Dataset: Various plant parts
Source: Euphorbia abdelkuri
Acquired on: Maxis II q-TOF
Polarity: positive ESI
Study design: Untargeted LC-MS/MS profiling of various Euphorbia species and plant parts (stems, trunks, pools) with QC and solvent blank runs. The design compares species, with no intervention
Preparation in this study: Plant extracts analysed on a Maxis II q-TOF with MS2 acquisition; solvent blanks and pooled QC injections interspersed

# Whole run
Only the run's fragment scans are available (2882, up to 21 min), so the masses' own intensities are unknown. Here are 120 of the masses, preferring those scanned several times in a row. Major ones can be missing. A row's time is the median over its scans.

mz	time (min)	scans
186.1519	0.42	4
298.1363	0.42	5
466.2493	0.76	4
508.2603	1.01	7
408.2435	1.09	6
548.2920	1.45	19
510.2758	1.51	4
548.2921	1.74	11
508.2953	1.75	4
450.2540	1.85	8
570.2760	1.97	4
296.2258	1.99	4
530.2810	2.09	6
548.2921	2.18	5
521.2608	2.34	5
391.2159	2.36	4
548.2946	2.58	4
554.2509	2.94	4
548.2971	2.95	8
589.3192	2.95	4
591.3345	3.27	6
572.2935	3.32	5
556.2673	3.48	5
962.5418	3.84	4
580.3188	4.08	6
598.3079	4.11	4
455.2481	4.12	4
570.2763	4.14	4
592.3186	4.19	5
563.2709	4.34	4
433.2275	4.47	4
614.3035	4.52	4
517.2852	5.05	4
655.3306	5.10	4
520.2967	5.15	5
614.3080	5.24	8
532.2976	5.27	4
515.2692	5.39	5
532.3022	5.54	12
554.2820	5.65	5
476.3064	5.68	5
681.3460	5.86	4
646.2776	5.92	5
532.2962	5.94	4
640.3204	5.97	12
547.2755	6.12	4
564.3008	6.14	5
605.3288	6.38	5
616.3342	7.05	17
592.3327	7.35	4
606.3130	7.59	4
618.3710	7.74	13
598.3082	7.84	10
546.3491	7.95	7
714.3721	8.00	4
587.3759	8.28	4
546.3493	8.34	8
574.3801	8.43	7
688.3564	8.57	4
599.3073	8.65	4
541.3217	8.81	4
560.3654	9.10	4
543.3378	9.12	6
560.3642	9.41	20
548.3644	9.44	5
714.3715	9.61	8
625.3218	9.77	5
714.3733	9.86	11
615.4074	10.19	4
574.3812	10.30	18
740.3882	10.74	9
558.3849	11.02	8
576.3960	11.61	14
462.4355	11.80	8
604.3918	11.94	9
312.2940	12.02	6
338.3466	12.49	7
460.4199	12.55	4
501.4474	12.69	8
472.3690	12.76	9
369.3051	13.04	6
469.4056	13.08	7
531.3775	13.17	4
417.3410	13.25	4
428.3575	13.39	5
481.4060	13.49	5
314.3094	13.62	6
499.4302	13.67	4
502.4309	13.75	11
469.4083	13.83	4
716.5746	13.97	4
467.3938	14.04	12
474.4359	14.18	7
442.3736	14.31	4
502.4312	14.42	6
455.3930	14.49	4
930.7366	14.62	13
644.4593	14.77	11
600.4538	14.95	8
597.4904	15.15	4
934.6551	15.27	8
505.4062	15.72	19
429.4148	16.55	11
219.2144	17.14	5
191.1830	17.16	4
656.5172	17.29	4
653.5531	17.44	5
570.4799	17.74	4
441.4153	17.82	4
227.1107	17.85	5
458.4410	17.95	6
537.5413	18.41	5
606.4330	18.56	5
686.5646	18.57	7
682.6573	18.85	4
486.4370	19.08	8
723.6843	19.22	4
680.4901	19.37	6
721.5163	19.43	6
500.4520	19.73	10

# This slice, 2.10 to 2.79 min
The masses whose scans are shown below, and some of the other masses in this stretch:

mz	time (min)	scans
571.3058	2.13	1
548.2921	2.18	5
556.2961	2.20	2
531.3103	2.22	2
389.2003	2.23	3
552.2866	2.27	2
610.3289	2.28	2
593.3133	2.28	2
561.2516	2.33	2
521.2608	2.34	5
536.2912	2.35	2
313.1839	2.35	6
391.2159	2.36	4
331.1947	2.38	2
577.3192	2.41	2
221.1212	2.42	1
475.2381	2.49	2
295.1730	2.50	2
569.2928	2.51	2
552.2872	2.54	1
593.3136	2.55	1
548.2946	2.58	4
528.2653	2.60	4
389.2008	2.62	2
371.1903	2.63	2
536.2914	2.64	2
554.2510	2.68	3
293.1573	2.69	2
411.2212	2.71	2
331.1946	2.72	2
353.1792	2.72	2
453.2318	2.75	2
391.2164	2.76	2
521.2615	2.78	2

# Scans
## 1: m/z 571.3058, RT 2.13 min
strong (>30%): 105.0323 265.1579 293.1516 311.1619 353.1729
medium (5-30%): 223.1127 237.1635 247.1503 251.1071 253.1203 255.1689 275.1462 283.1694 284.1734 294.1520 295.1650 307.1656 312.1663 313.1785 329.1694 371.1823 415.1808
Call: Tentative composition C31H43N2O8+. Another ion of the same compound would help confirm this.
Annotated peaks: 105.0323 C7H5O+; 223.1127 C16H15O+; 237.1635 C18H21+; 247.1503 C19H19+; 251.1071 C17H15O2+; 255.1689 C13H23N2O3+; 265.1579 C19H21O+; 275.1462 C13H23O6+; 283.1694 C19H23O2+; 329.1694 C15H25N2O6+; 415.1808 C22H27N2O6+

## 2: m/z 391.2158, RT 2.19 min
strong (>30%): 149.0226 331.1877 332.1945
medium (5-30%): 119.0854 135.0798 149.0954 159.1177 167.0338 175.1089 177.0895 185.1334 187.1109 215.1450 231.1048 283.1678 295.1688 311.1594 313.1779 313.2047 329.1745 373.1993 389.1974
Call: Likely formula C22H30O6 ([M+H]+, ion C22H31O6+). This scan alone may not settle the call.
Annotated peaks: 119.0854 C9H11+; 135.0798 C9H11O+; 149.0226 C8H5O3+; 149.0954 C10H13O+; 159.1177 C12H15+; 167.0338 C8H7O4+; 177.0895 C11H13O2+; 185.1334 C14H17+; 187.1109 C13H15O+; 215.1450 C15H19O+; 283.1678 C19H23O2+; 329.1745 C20H25O4+ (C2H6O2 lost); 331.1877 C20H27O4+ (C2H4O2 lost); 373.1993 C22H29O5+ (H2O lost)

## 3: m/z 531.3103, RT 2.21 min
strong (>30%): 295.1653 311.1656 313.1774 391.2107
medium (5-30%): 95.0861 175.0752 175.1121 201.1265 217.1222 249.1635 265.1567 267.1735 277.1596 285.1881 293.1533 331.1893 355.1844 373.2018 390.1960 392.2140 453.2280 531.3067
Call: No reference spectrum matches. Formula candidates: C26H47N2O7S+ 0.18. Small ions: 95.0861 C7H11+.

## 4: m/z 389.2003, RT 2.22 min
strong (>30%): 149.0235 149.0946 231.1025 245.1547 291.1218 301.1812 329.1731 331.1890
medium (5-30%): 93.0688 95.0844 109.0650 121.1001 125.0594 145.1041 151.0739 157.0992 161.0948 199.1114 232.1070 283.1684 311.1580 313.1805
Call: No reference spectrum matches. Formula candidates: C22H29O6+ 0.13.

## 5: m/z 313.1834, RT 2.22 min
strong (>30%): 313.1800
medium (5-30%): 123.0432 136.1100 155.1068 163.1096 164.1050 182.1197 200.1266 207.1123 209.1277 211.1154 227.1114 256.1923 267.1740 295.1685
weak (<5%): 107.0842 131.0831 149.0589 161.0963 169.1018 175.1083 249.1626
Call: Tentative composition C20H25O3+. This scan alone may not settle the call.

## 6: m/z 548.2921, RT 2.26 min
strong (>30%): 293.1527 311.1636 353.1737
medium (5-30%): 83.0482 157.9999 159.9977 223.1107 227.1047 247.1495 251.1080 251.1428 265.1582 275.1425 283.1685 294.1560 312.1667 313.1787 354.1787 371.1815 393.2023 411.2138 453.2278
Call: Likely formula C29H38O9 ([M+NH4]+, ion C29H42NO9+). This scan alone may not settle the call.
Annotated peaks: 83.0482 C5H7O+; 223.1107 C16H15O+; 227.1047 C15H15O2+; 247.1495 C19H19+; 251.1080 C17H15O2+; 251.1428 C18H19O+; 265.1582 C19H21O+; 275.1425 C20H19O+; 283.1685 C19H23O2+; 293.1527 C20H21O2+; 311.1636 C20H23O3+; 353.1737 C22H25O4+; 371.1815 C22H27O5+; 411.2138 C25H31O5+; 453.2278 C27H33O6+

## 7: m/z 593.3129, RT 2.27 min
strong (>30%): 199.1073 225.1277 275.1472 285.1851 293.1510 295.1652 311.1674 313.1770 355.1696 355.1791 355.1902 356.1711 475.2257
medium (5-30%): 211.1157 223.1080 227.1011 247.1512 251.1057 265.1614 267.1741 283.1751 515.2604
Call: Tentative composition C30H45N2O10+. Another ion of the same compound would help confirm this.
Annotated peaks: 199.1073 C9H15N2O3+; 211.1157 C8H19O6+; 223.1080 C11H15N2O3+; 225.1277 C16H17O+; 227.1011 C10H15N2O4+; 247.1512 C12H23O5+; 251.1057 C17H15O2+; 265.1614 C12H25O6+; 267.1741 C19H23O+; 275.1472 C13H23O6+; 283.1751 C12H27O7+; 285.1851 C19H25O2+; 311.1674 C13H27O8+; 355.1696 C13H27N2O9+; 355.1902 C22H27O4+; 356.1711 C17H26NO7+; 515.2604 C24H39N2O10+ (C6H6 lost)

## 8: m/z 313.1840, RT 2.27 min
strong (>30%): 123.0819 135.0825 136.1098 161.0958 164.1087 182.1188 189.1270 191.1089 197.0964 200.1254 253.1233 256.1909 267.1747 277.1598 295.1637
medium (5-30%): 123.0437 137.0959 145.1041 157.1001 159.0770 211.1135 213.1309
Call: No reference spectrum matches. No confident formula. Small ions: 123.0819 C8H11O+.

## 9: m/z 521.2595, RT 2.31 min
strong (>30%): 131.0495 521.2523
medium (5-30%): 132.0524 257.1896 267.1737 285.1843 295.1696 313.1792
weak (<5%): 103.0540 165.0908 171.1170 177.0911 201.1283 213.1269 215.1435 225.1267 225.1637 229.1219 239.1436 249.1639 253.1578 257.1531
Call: Tentative composition C31H37O7+. This scan alone may not settle the call.
Annotated peaks: 131.0495 C9H7O+; 201.1283 C14H17O+; 257.1896 C18H25O+; 267.1737 C19H23O+; 285.1843 C19H25O2+; 521.2523 C31H37O7+ (precursor)

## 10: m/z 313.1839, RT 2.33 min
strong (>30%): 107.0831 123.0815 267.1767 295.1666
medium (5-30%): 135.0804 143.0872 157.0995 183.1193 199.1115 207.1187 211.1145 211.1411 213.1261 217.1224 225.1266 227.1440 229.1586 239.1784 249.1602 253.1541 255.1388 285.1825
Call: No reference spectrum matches. No confident formula. Precursor loses CH2O2 to 267.1767.

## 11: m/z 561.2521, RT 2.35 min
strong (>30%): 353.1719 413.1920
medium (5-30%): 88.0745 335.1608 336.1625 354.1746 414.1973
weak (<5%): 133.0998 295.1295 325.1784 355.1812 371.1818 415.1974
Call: Tentative composition C31H38NaO8+.

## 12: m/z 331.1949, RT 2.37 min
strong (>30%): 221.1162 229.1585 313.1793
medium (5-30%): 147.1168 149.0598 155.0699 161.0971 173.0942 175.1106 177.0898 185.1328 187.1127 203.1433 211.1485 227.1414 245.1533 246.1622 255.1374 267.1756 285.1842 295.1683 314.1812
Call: Tentative composition C20H27O4+.
Annotated peaks: 147.1168 C11H15+; 149.0598 C9H9O2+; 155.0699 C8H11O3+; 161.0971 C11H13O+; 173.0942 C12H13O+; 175.1106 C12H15O+; 177.0898 C11H13O2+; 185.1328 C14H17+; 187.1127 C13H15O+; 203.1433 C14H19O+; 211.1485 C16H19+; 221.1162 C13H17O3+; 227.1414 C16H19O+; 229.1585 C16H21O+; 245.1533 C16H21O2+ (C4H6O2 lost); 255.1374 C17H19O2+ (C3H8O2 lost); 267.1756 C19H23O+ (CH2O2 + H2O lost); 285.1842 C19H25O2+ (CH2O2 lost)

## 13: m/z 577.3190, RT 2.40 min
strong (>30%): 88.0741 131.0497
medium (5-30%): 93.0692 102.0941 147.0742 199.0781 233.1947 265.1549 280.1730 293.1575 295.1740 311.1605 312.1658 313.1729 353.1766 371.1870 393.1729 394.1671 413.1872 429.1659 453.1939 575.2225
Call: Tentative composition C30H45N2O9+. Another ion of the same compound would help confirm this.
Annotated peaks: 88.0741 C4H10NO+; 93.0692 C7H9+; 131.0497 C9H7O+; 265.1549 C14H21N2O3+; 280.1730 C12H26NO6+; 293.1575 C13H25O7+; 312.1658 C12H26NO8+; 371.1870 C22H27O5+; 413.1872 C19H29N2O8+

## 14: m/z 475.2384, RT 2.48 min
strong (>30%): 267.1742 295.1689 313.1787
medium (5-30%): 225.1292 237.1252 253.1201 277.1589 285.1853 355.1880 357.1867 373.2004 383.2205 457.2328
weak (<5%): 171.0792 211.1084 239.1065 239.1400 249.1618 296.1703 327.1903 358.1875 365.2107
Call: Tentative composition C26H35O8+. This scan alone may not settle the call.
Annotated peaks: 225.1292 C16H17O+; 237.1252 C17H17O+; 239.1400 C17H19O+; 249.1618 C19H21+; 253.1201 C17H17O2+; 267.1742 C19H23O+; 277.1589 C20H21O+; 285.1853 C19H25O2+; 355.1880 C22H27O4+; 373.2004 C22H29O5+; 383.2205 C24H31O4+ (C2H4O4 lost)

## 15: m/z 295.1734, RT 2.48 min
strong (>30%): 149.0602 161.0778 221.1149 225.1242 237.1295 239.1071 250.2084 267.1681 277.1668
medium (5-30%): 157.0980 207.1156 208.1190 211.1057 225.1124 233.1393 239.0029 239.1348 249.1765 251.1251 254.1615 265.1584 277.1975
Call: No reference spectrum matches. Formula candidates: C14H23N4O3+ 0.36.

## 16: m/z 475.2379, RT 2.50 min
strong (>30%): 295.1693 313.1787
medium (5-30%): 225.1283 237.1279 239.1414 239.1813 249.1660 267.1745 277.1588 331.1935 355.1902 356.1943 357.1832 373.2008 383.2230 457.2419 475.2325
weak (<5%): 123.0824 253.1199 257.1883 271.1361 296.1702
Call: Tentative composition C26H35O8+. This scan alone may not settle the call.
Annotated peaks: 225.1283 C16H17O+; 237.1279 C17H17O+; 239.1414 C17H19O+; 239.1813 C18H23+; 249.1660 C19H21+; 253.1199 C17H17O2+; 257.1883 C18H25O+; 267.1745 C19H23O+; 271.1361 C10H23O8+; 277.1588 C20H21O+; 331.1935 C20H27O4+; 355.1902 C22H27O4+; 357.1832 C25H25O2+; 373.2008 C22H29O5+; 383.2230 C24H31O4+ (C2H4O4 lost); 475.2325 C26H35O8+ (precursor)

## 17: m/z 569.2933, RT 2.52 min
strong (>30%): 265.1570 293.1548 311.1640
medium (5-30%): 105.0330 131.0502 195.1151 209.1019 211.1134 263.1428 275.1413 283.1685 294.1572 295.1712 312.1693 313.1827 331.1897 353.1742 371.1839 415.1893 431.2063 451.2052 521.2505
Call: Tentative composition C27H46NaO11+. Another ion of the same compound would help confirm this.
Annotated peaks: 105.0330 C7H5O+; 131.0502 C9H7O+; 209.1019 C8H17O6+; 211.1134 C15H15O+; 293.1548 C20H21O2+; 331.1897 C18H28NaO4+; 415.1893 C18H32NaO9+; 431.2063 C24H31O7+

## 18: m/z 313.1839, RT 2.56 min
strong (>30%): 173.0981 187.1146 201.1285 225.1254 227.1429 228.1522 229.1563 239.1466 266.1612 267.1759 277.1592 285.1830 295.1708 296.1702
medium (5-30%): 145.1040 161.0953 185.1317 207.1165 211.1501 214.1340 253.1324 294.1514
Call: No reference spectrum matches. No confident formula. Precursor loses CH2O2 to 267.1759.

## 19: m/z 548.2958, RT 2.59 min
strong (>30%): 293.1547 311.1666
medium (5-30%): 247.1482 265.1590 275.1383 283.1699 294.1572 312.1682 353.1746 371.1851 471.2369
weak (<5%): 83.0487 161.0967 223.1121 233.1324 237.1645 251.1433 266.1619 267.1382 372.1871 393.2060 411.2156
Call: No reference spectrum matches. Formula candidates: C26H47NO9P+ 0.12.

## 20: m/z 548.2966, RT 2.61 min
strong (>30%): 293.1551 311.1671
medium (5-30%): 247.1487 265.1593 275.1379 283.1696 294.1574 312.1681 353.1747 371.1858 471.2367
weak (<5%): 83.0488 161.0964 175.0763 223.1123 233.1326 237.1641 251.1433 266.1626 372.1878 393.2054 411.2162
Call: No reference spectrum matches. Formula candidates: C26H47NO9P+ 0.12.

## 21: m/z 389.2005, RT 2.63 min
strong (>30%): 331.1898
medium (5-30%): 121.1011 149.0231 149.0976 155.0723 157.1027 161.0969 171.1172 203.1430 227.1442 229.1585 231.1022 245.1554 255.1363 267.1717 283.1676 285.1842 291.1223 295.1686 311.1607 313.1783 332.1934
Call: Tentative composition C22H29O6+. This scan alone may not settle the call.
Annotated peaks: 121.1011 C9H13+; 149.0231 C8H5O3+; 149.0976 C10H13O+; 157.1027 C12H13+; 161.0969 C11H13O+; 171.1172 C13H15+; 203.1430 C14H19O+; 227.1442 C16H19O+; 229.1585 C16H21O+; 231.1022 C14H15O3+; 245.1554 C16H21O2+; 255.1363 C17H19O2+; 267.1717 C19H23O+; 283.1676 C19H23O2+; 285.1842 C19H25O2+; 291.1223 C16H19O5+ (C6H10O lost); 311.1607 C20H23O3+ (C2H6O3 lost); 331.1898 C20H27O4+ (C2H2O2 lost)

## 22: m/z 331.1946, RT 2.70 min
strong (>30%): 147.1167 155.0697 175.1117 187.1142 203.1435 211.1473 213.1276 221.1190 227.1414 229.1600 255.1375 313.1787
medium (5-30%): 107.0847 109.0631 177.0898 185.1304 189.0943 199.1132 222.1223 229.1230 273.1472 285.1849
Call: Tentative composition C20H27O4+.
Annotated peaks: 107.0847 C8H11+; 109.0631 C7H9O+; 147.1167 C11H15+; 155.0697 C8H11O3+; 175.1117 C12H15O+; 177.0898 C11H13O2+; 185.1304 C14H17+; 199.1132 C14H15O+; 203.1435 C14H19O+; 211.1473 C16H19+; 213.1276 C15H17O+; 221.1190 C13H17O3+; 227.1414 C16H19O+; 229.1230 C15H17O2+; 229.1600 C16H21O+; 255.1375 C17H19O2+ (C3H8O2 lost); 273.1472 C17H21O3+ (C3H6O lost); 285.1849 C19H25O2+ (CH2O2 lost)

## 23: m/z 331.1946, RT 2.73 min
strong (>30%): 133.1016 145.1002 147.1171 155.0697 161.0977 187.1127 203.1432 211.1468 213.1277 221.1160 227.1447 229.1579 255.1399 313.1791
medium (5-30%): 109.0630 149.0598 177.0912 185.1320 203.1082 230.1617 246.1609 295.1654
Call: Tentative composition C20H27O4+.
Annotated peaks: 109.0630 C7H9O+; 133.1016 C10H13+; 145.1002 C11H13+; 147.1171 C11H15+; 149.0598 C9H9O2+; 155.0697 C8H11O3+; 177.0912 C11H13O2+; 185.1320 C14H17+; 187.1127 C13H15O+; 203.1082 C13H15O2+; 203.1432 C14H19O+; 211.1468 C16H19+; 213.1277 C15H17O+; 221.1160 C13H17O3+; 227.1447 C16H19O+; 229.1579 C16H21O+; 255.1399 C17H19O2+ (C3H8O2 lost)

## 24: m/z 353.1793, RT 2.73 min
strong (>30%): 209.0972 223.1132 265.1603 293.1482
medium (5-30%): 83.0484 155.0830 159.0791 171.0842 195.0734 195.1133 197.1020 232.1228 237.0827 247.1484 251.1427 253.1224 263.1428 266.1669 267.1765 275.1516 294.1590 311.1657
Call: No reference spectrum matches. No confident formula. Precursor loses C2H2O to 311.1657, C3H2O3 to 267.1765.

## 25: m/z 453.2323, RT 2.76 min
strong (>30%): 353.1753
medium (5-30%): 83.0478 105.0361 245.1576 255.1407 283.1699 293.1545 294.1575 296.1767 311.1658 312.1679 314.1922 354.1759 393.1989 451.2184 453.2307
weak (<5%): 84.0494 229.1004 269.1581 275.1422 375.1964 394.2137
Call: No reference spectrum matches. Formula candidates: C25H33N4O2S+ 0.08.

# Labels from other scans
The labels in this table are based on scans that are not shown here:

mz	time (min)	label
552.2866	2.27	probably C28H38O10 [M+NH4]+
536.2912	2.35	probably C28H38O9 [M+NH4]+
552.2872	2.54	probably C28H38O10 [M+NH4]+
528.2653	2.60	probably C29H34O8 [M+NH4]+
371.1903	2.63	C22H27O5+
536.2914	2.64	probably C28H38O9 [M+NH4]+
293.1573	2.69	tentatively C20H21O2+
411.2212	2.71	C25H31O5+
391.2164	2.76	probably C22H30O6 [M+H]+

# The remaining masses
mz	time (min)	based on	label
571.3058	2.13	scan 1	tentatively C31H43N2O8+
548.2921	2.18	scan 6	probably C29H38O9 [M+NH4]+
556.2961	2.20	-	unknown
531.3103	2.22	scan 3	unknown
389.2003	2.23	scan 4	unknown
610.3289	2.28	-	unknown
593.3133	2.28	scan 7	tentatively C30H45N2O10+
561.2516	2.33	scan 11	tentatively C31H38NaO8+
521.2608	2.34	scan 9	tentatively C31H37O7+
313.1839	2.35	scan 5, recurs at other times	tentatively C20H25O3+ (perhaps background, or a peak's tail)
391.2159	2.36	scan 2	probably C22H30O6 [M+H]+
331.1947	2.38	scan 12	tentatively C20H27O4+
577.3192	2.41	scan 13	tentatively C30H45N2O9+
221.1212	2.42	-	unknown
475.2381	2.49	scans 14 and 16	tentatively C26H35O8+
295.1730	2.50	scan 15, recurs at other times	unknown (perhaps background, or a peak's tail)
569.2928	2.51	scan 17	tentatively C27H46NaO11+
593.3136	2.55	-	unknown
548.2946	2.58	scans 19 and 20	unknown
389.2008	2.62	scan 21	tentatively C22H29O6+
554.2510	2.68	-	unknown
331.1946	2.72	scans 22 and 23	tentatively C20H27O4+
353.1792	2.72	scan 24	unknown
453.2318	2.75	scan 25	unknown
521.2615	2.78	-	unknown